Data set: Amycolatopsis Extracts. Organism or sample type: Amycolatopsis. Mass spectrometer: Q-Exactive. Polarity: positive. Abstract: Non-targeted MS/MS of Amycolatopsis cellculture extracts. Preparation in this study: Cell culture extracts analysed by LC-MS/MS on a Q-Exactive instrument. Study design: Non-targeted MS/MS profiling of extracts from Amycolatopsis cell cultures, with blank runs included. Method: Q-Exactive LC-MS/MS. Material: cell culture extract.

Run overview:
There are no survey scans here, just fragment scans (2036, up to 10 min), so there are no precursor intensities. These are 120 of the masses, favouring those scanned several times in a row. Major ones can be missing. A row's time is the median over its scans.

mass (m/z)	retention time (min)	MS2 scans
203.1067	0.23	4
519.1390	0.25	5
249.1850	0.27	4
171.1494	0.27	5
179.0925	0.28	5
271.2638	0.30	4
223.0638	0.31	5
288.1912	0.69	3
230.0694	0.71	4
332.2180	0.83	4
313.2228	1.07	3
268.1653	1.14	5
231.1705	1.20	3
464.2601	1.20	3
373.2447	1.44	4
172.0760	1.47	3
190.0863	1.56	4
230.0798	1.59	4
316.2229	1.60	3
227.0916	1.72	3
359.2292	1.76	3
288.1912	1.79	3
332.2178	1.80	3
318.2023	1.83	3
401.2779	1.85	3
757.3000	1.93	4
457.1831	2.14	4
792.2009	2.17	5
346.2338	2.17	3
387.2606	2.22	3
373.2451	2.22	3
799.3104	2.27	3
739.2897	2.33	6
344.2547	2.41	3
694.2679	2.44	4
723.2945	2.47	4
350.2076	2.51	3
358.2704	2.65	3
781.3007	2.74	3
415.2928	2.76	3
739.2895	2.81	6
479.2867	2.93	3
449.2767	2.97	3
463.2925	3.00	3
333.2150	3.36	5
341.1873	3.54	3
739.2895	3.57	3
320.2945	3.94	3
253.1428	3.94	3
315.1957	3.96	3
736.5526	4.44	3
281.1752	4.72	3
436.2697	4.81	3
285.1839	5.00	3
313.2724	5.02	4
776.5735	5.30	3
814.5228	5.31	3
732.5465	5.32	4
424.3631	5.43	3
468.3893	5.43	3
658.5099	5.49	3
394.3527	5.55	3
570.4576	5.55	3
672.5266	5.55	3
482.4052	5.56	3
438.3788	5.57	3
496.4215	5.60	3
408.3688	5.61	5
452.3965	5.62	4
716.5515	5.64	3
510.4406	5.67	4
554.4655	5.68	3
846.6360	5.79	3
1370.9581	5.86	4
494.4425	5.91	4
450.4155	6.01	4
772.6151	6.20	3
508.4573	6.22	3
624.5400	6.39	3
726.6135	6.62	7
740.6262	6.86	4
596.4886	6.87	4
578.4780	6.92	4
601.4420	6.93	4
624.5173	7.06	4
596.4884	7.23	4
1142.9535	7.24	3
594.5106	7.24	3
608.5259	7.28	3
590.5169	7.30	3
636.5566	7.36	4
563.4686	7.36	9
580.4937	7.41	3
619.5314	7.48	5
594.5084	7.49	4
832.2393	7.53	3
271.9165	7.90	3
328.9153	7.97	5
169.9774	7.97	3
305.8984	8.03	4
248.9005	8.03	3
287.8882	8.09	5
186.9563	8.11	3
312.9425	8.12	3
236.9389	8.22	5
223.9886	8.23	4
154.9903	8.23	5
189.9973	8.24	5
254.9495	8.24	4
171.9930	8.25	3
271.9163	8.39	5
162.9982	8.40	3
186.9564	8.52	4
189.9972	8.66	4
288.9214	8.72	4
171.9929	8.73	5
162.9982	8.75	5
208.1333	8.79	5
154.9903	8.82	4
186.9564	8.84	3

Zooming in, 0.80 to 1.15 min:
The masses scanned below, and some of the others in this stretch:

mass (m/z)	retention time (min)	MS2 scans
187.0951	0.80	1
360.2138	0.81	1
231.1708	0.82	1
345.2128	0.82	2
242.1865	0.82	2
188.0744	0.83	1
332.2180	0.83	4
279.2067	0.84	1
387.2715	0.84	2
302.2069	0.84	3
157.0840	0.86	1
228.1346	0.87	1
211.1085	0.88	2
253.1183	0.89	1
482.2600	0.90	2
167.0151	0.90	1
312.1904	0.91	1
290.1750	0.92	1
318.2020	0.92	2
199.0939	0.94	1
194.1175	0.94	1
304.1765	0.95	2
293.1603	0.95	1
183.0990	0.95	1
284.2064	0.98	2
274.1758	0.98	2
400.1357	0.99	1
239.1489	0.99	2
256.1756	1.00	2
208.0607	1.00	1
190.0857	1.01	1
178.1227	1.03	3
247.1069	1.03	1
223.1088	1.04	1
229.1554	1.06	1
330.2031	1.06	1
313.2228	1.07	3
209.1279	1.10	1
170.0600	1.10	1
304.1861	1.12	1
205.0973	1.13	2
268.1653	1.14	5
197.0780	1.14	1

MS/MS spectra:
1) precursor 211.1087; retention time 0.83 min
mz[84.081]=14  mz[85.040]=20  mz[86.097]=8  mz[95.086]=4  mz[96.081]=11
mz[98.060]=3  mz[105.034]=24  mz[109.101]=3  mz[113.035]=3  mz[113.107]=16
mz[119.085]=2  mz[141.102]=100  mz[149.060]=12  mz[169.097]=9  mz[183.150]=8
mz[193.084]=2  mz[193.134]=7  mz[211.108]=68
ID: The ion is C10H15N2O3+.
Assigned peaks:
- m/z 211.108 precursor
- m/z 169.097 C8H13N2O2+ loss of C2H2O
- m/z 149.060 C9H9O2+ loss of CH6N2O
- m/z 141.102 C7H13N2O+ loss of C3H2O2
- m/z 113.107 C6H13N2+ loss of C4H2O3
- m/z 105.034 C7H5O+ loss of C3H10N2O2
- m/z 96.081 C6H10N+ loss of C4H5NO3
- m/z 95.086 C7H11+ loss of C3H4N2O3
- m/z 86.097 C5H12N+ loss of C5H3NO3
- m/z 85.040 C3H5N2O+ loss of C7H10O2
- m/z 84.081 C5H10N+ loss of C5H5NO3
Structure candidates for C10H16N2O4 [M+H-H2O]+, most likely first:
- CC(C)CC1NC(=O)C(CC(=O)O)NC1=O, p=0.29
- none of these, p=0.71

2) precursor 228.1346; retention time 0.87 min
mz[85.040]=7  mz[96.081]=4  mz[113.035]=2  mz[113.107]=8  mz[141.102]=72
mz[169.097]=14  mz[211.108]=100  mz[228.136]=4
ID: Ion C10H18N3O3+, likely [M+H]+ of C10H17N3O3; structure open.
Assigned peaks:
- m/z 228.136 precursor
- m/z 211.108 C10H15N2O3+ loss of NH3
- m/z 169.097 C8H13N2O2+ loss of C2H5NO
- m/z 141.102 C7H13N2O+ loss of C3H5NO2
- m/z 113.107 C6H13N2+ loss of C4H5NO3
- m/z 85.040 C3H5N2O+ loss of C7H13NO2
Structure candidates for C10H17N3O3 [M+H]+, most likely first:
- Cordycedipeptide A, CCC(C)C1NC(=O)C(CC(N)=O)NC1=O, p=0.39
- CC(C)CC1NC(=O)C(CC(N)=O)NC1=O, p=0.20
- none of these, p=0.41

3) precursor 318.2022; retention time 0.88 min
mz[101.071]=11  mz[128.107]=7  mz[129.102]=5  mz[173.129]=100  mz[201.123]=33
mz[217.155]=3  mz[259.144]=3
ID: Ion C14H28N3O5+, likely [M+H]+ of C14H27N3O5; structure open.
Assigned peaks:
- m/z 201.123 C9H17N2O3+ loss of C5H11NO2
- m/z 173.129 C8H17N2O2+ loss of C6H11NO3
- m/z 129.102 C6H13N2O+ loss of C8H15NO4
- m/z 128.107 C7H14NO+ loss of C7H14N2O4
- m/z 101.071 C4H9N2O+

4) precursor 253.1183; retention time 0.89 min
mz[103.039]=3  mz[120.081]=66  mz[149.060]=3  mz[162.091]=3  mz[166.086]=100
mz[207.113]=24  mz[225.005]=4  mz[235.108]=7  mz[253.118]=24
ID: Level 3: C12H16N2O4 | [M+H]+ | Ser-phe or isomer | NC(CO)C(=O)NC(Cc1ccccc1)C(=O)O.
Assigned peaks:
- m/z 253.118 precursor
- m/z 235.108 C12H15N2O3+ loss of H2O
- m/z 207.113 C11H15N2O2+ loss of CH2O2
- m/z 166.086 C9H12NO2+ loss of C3H5NO2
- m/z 162.091 C10H12NO+ loss of C2H5NO3
- m/z 149.060 C9H9O2+ loss of C3H8N2O2
- m/z 120.081 C8H10N+ loss of C4H7NO4

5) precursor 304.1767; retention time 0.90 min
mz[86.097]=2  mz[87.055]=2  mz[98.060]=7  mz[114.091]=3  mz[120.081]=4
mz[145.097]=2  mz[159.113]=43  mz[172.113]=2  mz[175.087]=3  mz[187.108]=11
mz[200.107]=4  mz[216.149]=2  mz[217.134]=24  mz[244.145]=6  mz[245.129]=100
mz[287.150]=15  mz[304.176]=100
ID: Ion C15H22N5O2+, likely [M+H]+ of C15H21N5O2; structure open.
Assigned peaks:
- m/z 304.176 precursor
- m/z 287.150 C15H19N4O2+ loss of NH3
- m/z 245.129 C14H17N2O2+ loss of CH5N3
- m/z 244.145 C14H18N3O+ loss of CH4N2O
- m/z 217.134 C13H17N2O+ loss of C2H5N3O
- m/z 159.113 C7H15N2O2+ loss of C8H7N3
- m/z 98.060 C5H8NO+
Structure candidates for C15H21N5O2 [M+H]+, most likely first:
- N=C(N)NCCCC1NC(=O)C(Cc2ccccc2)NC1=O, p=0.15
- none of these, p=0.85

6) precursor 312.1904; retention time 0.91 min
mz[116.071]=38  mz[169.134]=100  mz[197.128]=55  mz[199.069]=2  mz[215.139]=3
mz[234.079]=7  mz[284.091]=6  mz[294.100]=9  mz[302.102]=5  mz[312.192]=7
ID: Ion C15H26N3O4+, likely [M+H]+ of C15H25N3O4; structure open. Class: Carboxylic acids and derivatives.
Assigned peaks:
- m/z 312.192 precursor
- m/z 197.128 C10H17N2O2+ loss of C5H9NO2
- m/z 169.134 C9H17N2O+ loss of C6H9NO3
- m/z 116.071 C5H10NO2+ loss of C10H16N2O2
Structure candidates for C15H25N3O4 [M+H]+, most likely first:
- Pro-Val-Pro, CC(C)C(NC(=O)C1CCCN1)C(=O)N1CCCC1C(=O)O, p=0.48
- Val-pro-pro, CC(C)C(N)C(=O)N1CCCC1C(=O)N1CCCC1C(=O)O, p=0.11
- none of these, p=0.41

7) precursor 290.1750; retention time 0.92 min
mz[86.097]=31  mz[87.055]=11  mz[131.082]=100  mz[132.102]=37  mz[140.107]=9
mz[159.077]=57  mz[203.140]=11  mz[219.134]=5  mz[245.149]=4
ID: Low-mass fragments fit 132.102 C6H14NO2+, 87.055 C3H7N2O+, 86.097 C5H12N+.

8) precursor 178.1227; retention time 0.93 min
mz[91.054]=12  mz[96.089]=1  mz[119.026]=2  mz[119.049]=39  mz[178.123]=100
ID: The ion is C11H16NO+.
Assigned peaks:
- m/z 178.123 precursor
- m/z 119.049 C8H7O+ loss of C3H9N
- m/z 91.054 C7H7+ loss of C4H9NO
Structure candidates for C11H16NO [M]+, most likely first:
- trimethyl(phenacyl)azanium, C[N+](C)(C)CC(=O)c1ccccc1, p=0.31
- none of these, p=0.69

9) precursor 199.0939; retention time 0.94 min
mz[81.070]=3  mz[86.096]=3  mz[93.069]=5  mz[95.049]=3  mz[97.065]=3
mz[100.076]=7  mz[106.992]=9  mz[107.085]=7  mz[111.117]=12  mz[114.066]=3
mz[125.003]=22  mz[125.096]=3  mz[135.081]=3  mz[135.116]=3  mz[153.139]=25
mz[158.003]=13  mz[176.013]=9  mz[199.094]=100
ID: Low-mass fragments fit 114.066 C4H8N3O+.

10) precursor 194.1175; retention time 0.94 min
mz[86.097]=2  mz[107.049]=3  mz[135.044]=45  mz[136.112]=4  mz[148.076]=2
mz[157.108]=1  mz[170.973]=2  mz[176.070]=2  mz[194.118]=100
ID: The ion is C11H16NO2+.
Assigned peaks:
- m/z 194.118 precursor
- m/z 136.112 C9H14N+ loss of C2H2O2
- m/z 135.044 C8H7O2+ loss of C3H9N
- m/z 107.049 C7H7O+ loss of C4H9NO
- m/z 86.097 C5H12N+ loss of C6H4O2

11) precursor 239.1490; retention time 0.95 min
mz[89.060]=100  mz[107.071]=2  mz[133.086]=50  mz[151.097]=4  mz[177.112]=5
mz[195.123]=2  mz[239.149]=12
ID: The ion is C10H23O6+. Possibly formed in the source.
Assigned peaks:
- m/z 239.149 precursor
- m/z 177.112 C8H17O4+ loss of C2H6O2
- m/z 133.086 C6H13O3+ loss of C4H10O3
- m/z 89.060 C4H9O2+ loss of C6H14O4

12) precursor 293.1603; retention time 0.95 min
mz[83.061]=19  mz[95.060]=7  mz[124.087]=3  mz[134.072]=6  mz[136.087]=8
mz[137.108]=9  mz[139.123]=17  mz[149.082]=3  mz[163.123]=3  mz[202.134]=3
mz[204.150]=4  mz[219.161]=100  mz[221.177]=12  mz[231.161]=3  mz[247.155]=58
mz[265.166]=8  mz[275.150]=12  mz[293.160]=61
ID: The ion is C14H21N4O3+.
Assigned peaks:
- m/z 293.160 precursor
- m/z 275.150 C14H19N4O2+ loss of H2O
- m/z 265.166 C13H21N4O2+ loss of CO
- m/z 247.155 C13H19N4O+ loss of CH2O2
- m/z 221.177 C12H21N4+ loss of C2O3
- m/z 219.161 C12H19N4+ loss of C2H2O3
- m/z 139.123 C8H15N2+ loss of C6H6N2O3
- m/z 137.108 C8H13N2+ loss of C6H8N2O3
- m/z 136.087 C7H10N3+ loss of C7H11NO3
- m/z 134.072 C7H8N3+ loss of C7H13NO3
- m/z 95.060 C5H7N2+ loss of C9H14N2O3
- m/z 83.061 C4H7N2+
Structure candidates for C14H20N4O3 [M+H]+, most likely first:
- CC(C)CC1NC=CN(C(Cc2cnc[nH]2)C(=O)O)C1=O (in silico), p=0.10
- none of these, p=0.90

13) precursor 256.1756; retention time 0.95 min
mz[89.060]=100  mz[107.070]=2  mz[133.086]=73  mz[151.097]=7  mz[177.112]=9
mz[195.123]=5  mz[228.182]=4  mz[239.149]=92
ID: pentaethylene glycol, OCCOCCOCCOCCOCCO; C10H22O6, [M+NH4]+. No standard was run.
Assigned peaks:
- m/z 239.149 C10H23O6+ loss of NH3
- m/z 195.123 C8H19O5+ (piece *OCCOCCOCCOCCO)
- m/z 177.112 C8H17O4+ (piece *CCOCCOCCOCCO)
- m/z 151.097 C6H15O4+ (piece *OCCOCCOCCO)
- m/z 133.086 C6H13O3+ (piece *CCOCCOCCO)
- m/z 89.060 C4H9O2+ (piece *CCOCCO)
Structure candidates for C10H22O6 [M+NH4]+, most likely first:
- pentaethylene glycol, OCCOCCOCCOCCOCCO, p=0.91
- none of these, p=0.09

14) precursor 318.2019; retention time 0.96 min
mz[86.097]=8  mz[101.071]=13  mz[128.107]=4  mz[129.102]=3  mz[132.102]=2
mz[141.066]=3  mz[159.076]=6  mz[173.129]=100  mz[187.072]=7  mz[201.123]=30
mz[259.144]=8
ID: Ion C14H28N3O5+, likely [M+H]+ of C14H27N3O5; structure open.
Assigned peaks:
- m/z 201.123 C9H17N2O3+ loss of C5H11NO2
- m/z 187.072 C7H11N2O4+ loss of C7H17NO
- m/z 173.129 C8H17N2O2+ loss of C6H11NO3
- m/z 159.076 C6H11N2O3+ loss of C8H17NO2
- m/z 101.071 C4H9N2O+
- m/z 86.097 C5H12N+
Structure candidates for C14H27N3O5 [M+H]+, most likely first:
- Thr-Val-Val, CC(C)C(NC(=O)C(NC(=O)C(N)C(C)O)C(C)C)C(=O)O, p=0.15
- Ser-Leu-Val, CC(C)CC(NC(=O)C(N)CO)C(=O)NC(C(=O)O)C(C)C, p=0.03
- none of these, p=0.82

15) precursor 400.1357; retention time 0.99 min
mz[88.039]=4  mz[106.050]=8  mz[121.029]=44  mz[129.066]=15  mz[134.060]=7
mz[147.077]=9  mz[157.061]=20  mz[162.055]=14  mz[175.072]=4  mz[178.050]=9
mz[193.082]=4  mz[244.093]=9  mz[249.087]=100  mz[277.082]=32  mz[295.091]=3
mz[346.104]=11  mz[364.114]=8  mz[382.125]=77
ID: Best ion formula, uncertain: C16H22N3O9+.
Assigned peaks:
- m/z 382.125 C16H20N3O8+ loss of H2O
- m/z 364.114 C16H18N3O7+ loss of 2 H2O
- m/z 346.104 C16H16N3O6+ loss of 3 H2O
- m/z 277.082 C13H13N2O5+ loss of C3H9NO4
- m/z 249.087 C12H13N2O4+ loss of C4H9NO5
- m/z 244.093 C9H14N3O5+ loss of C7H8O4
- m/z 193.082 C6H13N2O5+
- m/z 178.050 C9H8NO3+
- m/z 175.072 C6H11N2O4+
- m/z 162.055 C9H8NO2+
- m/z 157.061 C6H9N2O3+
- m/z 147.077 C5H11N2O3+
- m/z 134.060 C8H8NO+
- m/z 129.066 C5H9N2O2+
- m/z 121.029 C7H5O2+
- m/z 106.050 C3H8NO3+

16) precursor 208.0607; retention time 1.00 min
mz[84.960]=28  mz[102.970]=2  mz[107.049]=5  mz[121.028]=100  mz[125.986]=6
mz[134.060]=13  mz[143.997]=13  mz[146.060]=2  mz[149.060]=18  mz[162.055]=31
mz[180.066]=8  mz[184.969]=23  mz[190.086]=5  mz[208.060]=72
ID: Ion C10H10NO4+, likely [M+H]+ of C10H9NO4; structure open.
Assigned peaks:
- m/z 208.060 precursor
- m/z 180.066 C9H10NO3+ loss of CO
- m/z 162.055 C9H8NO2+ loss of CH2O2
- m/z 149.060 C9H9O2+ loss of CHNO2
- m/z 134.060 C8H8NO+ loss of C2H2O3
- m/z 121.028 C7H5O2+ loss of C3H5NO2
- m/z 107.049 C7H7O+ loss of C3H3NO3
Structure candidates, most likely first:
- O=C(O)C1COC(c2ccccc2O)=N1 as [M+H]+, p=0.14
- Madurastatin B2, O=C(NC(CO)C(=O)O)c1ccccc1O as [M+H-H2O]+, p=0.05
- O=C1C=CC=CC1=C1NC(C(=O)O)CO1 as [M+H]+ (in silico), p=0.04
- none of these, p=0.77

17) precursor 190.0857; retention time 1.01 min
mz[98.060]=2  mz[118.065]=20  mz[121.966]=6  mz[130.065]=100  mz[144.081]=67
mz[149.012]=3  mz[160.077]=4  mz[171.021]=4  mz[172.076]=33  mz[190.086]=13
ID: Ion C11H12NO2+, likely [M+H]+ of C11H11NO2; structure open.
Assigned peaks:
- m/z 190.086 precursor
- m/z 172.076 C11H10NO+ loss of H2O
- m/z 160.077 C10H10NO+ loss of CH2O
- m/z 144.081 C10H10N+ loss of CH2O2
- m/z 130.065 C9H8N+ loss of C2H4O2
- m/z 118.065 C8H8N+ loss of C3H4O2
Structure candidates for C11H11NO2 [M+H]+, most likely first:
- 2-hydroxy-3-(1H-indol-3-yl)propanal, O=CC(O)Cc1c[nH]c2ccccc12, p=0.25
- 2-hydroxy-3-(1H-indol-2-yl)propanal, O=CC(O)Cc1cc2ccccc2[nH]1, p=0.05
- none of these, p=0.70

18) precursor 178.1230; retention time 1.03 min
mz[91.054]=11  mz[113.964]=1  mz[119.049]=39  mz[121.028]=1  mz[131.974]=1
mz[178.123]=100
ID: The ion is C11H16NO+.
Assigned peaks:
- m/z 178.123 precursor
- m/z 119.049 C8H7O+ loss of C3H9N
- m/z 91.054 C7H7+ loss of C4H9NO
Structure candidates for C11H16NO [M]+, most likely first:
- trimethyl(phenacyl)azanium, C[N+](C)(C)CC(=O)c1ccccc1, p=0.14
- (2-formylphenyl)methyl-trimethylazanium, C[N+](C)(C)Cc1ccccc1C=O, p=0.09
- trimethyl-(4-methylbenzoyl)azanium, Cc1ccc(C(=O)[N+](C)(C)C)cc1, p=0.07
- [(E)-2-(4-hydroxyphenyl)ethenyl]-trimethylazanium, C[N+](C)(C)C=Cc1ccc(O)cc1, p=0.06
- none of these, p=0.64

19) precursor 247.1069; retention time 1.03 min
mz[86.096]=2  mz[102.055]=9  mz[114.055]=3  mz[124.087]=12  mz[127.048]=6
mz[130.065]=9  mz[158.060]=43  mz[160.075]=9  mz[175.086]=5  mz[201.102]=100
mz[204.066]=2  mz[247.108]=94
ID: Ion C13H15N2O3+, likely [M+H]+ of C13H14N2O3; structure open.
Assigned peaks:
- m/z 247.108 precursor
- m/z 201.102 C12H13N2O+ loss of CH2O2
- m/z 175.086 C10H11N2O+ loss of C3H4O2
- m/z 160.075 C10H10NO+ loss of C3H5NO2
- m/z 158.060 C10H8NO+ loss of C3H7NO2
- m/z 130.065 C9H8N+ loss of C4H7NO3
- m/z 102.055 C4H8NO2+ loss of C9H7NO

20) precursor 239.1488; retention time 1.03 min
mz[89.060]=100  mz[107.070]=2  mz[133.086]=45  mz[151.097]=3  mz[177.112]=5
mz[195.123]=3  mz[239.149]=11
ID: Appears at about the same time as scan 13, and the two masses fit one molecule, C10H22O6, as [M+NH4]+ there and [M+H]+ here. So this ion is probably C10H23O6+.
Assigned peaks:
- m/z 239.149 precursor
- m/z 177.112 C8H17O4+ loss of C2H6O2
- m/z 133.086 C6H13O3+ loss of C4H10O3
- m/z 89.060 C4H9O2+ loss of C6H14O4

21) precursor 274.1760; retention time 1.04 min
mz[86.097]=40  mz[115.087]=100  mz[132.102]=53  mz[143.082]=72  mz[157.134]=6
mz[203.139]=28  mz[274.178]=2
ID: Ion C12H24N3O4+, likely [M+H]+ of C12H23N3O4; structure open.
Assigned peaks:
- m/z 274.178 precursor
- m/z 203.139 C9H19N2O3+ loss of C3H5NO
- m/z 157.134 C8H17N2O+ loss of C4H7NO3
- m/z 143.082 C6H11N2O2+ loss of C6H13NO2
- m/z 132.102 C6H14NO2+ loss of C6H10N2O2
- m/z 115.087 C5H11N2O+ loss of C7H13NO3
- m/z 86.097 C5H12N+ loss of C7H12N2O4
Structure candidates for C12H23N3O4 [M+H]+, most likely first:
- Ala-Ala-Leu, CC(C)CC(NC(=O)C(C)NC(=O)C(C)N)C(=O)O, p=0.19
- Ala-Ala-Ile, CCC(C)C(NC(=O)C(C)NC(=O)C(C)N)C(=O)O, p=0.14
- none of these, p=0.67

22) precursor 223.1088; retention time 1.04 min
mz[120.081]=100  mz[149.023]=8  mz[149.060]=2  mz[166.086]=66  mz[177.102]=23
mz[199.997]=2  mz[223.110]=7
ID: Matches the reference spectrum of Glycyl-L-phenylalanine. Formula C11H14N2O3, ion [M+H]+, structure NCC(=O)NC(Cc1ccccc1)C(=O)O.
Assigned peaks:
- m/z 223.110 precursor
- m/z 177.102 C10H13N2O+ loss of CH2O2
- m/z 166.086 C9H12NO2+ (piece *NC(Cc1ccccc1)C(=O)O)
- m/z 149.060 C9H9O2+ (piece *C(Cc1ccccc1)C(=O)O)
- m/z 120.081 C8H10N+ phenylalanine immonium

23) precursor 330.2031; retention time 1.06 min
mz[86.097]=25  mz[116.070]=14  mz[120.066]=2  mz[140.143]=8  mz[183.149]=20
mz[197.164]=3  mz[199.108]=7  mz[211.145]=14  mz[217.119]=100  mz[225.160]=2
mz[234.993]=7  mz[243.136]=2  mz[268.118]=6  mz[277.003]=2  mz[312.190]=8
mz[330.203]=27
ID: Ion C15H28N3O5+, likely [M+H]+ of C15H27N3O5; structure open. Class: Carboxylic acids and derivatives.
Assigned peaks:
- m/z 330.203 precursor
- m/z 217.119 C9H17N2O4+ loss of C6H11NO
- m/z 211.145 C11H19N2O2+ loss of C4H9NO3
- m/z 199.108 C9H15N2O3+ loss of C6H13NO2
- m/z 183.149 C10H19N2O+ loss of C5H9NO4
- m/z 140.143 C9H18N+ loss of C6H10N2O5
- m/z 116.070 C5H10NO2+
- m/z 86.097 C5H12N+

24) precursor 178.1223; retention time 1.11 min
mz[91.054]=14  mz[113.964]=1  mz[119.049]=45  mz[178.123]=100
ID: The ion is C11H16NO+.
Assigned peaks:
- m/z 178.123 precursor
- m/z 119.049 C8H7O+ loss of C3H9N
- m/z 91.054 C7H7+ loss of C4H9NO

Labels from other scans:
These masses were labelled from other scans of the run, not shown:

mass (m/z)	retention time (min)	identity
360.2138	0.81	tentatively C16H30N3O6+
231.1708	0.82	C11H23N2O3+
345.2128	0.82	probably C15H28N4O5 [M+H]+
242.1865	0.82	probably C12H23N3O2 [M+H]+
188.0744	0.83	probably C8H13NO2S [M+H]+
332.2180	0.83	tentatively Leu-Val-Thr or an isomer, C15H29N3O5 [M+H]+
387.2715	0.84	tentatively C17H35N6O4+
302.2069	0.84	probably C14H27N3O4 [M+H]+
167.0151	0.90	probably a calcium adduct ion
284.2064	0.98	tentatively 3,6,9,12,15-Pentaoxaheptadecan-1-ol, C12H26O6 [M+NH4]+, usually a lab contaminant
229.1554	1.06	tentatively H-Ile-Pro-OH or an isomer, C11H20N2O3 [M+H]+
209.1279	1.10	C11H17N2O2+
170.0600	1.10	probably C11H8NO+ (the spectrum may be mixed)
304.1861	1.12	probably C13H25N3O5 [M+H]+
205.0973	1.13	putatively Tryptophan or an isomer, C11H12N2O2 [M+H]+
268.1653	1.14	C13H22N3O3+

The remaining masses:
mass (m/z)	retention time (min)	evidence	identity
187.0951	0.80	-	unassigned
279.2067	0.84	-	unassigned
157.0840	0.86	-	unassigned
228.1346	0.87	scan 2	probably C10H17N3O3 [M+H]+
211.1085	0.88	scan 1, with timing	probably [M+H-NH3]+ of the molecule that gives 228.1346 (C10H17N3O3)
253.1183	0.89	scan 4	tentatively Ser-phe or an isomer, C12H16N2O4 [M+H]+
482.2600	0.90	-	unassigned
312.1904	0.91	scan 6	probably C15H25N3O4 [M+H]+
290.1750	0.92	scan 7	unassigned
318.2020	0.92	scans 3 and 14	probably C14H27N3O5 [M+H]+
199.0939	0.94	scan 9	unassigned
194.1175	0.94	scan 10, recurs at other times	C11H16NO2+ (perhaps background, or a peak's tail)
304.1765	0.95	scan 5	probably C15H21N5O2 [M+H]+
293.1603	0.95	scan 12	C14H21N4O3+
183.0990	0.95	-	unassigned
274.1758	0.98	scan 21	probably C12H23N3O4 [M+H]+
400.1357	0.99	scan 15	tentatively C16H22N3O9+
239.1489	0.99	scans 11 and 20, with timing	probably [M+H]+ of the molecule that gives 256.1756 (pentaethylene glycol), usually a lab contaminant
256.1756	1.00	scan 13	pentaethylene glycol, C10H22O6 [M+NH4]+, usually a lab contaminant
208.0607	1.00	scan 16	probably C10H9NO4 [M+H]+
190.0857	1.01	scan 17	probably C11H11NO2 [M+H]+
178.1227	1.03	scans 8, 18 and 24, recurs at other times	C11H16NO+ (perhaps background, or a peak's tail)
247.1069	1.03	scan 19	probably C13H14N2O3 [M+H]+
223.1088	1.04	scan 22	putatively Glycyl-L-phenylalanine, C11H14N2O3 [M+H]+
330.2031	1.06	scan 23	probably C15H27N3O5 [M+H]+
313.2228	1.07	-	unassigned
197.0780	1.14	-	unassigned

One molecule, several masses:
- At 0.87 min, 2 masses probably come from one molecule, C10H17N3O3: 228.1346 [M+H]+ and 211.1085 [M+H-NH3]+.
- At 1.00 min, 2 masses probably come from one molecule, pentaethylene glycol (C10H22O6), usually a lab contaminant: 256.1756 [M+NH4]+ and 239.1489 [M+H]+.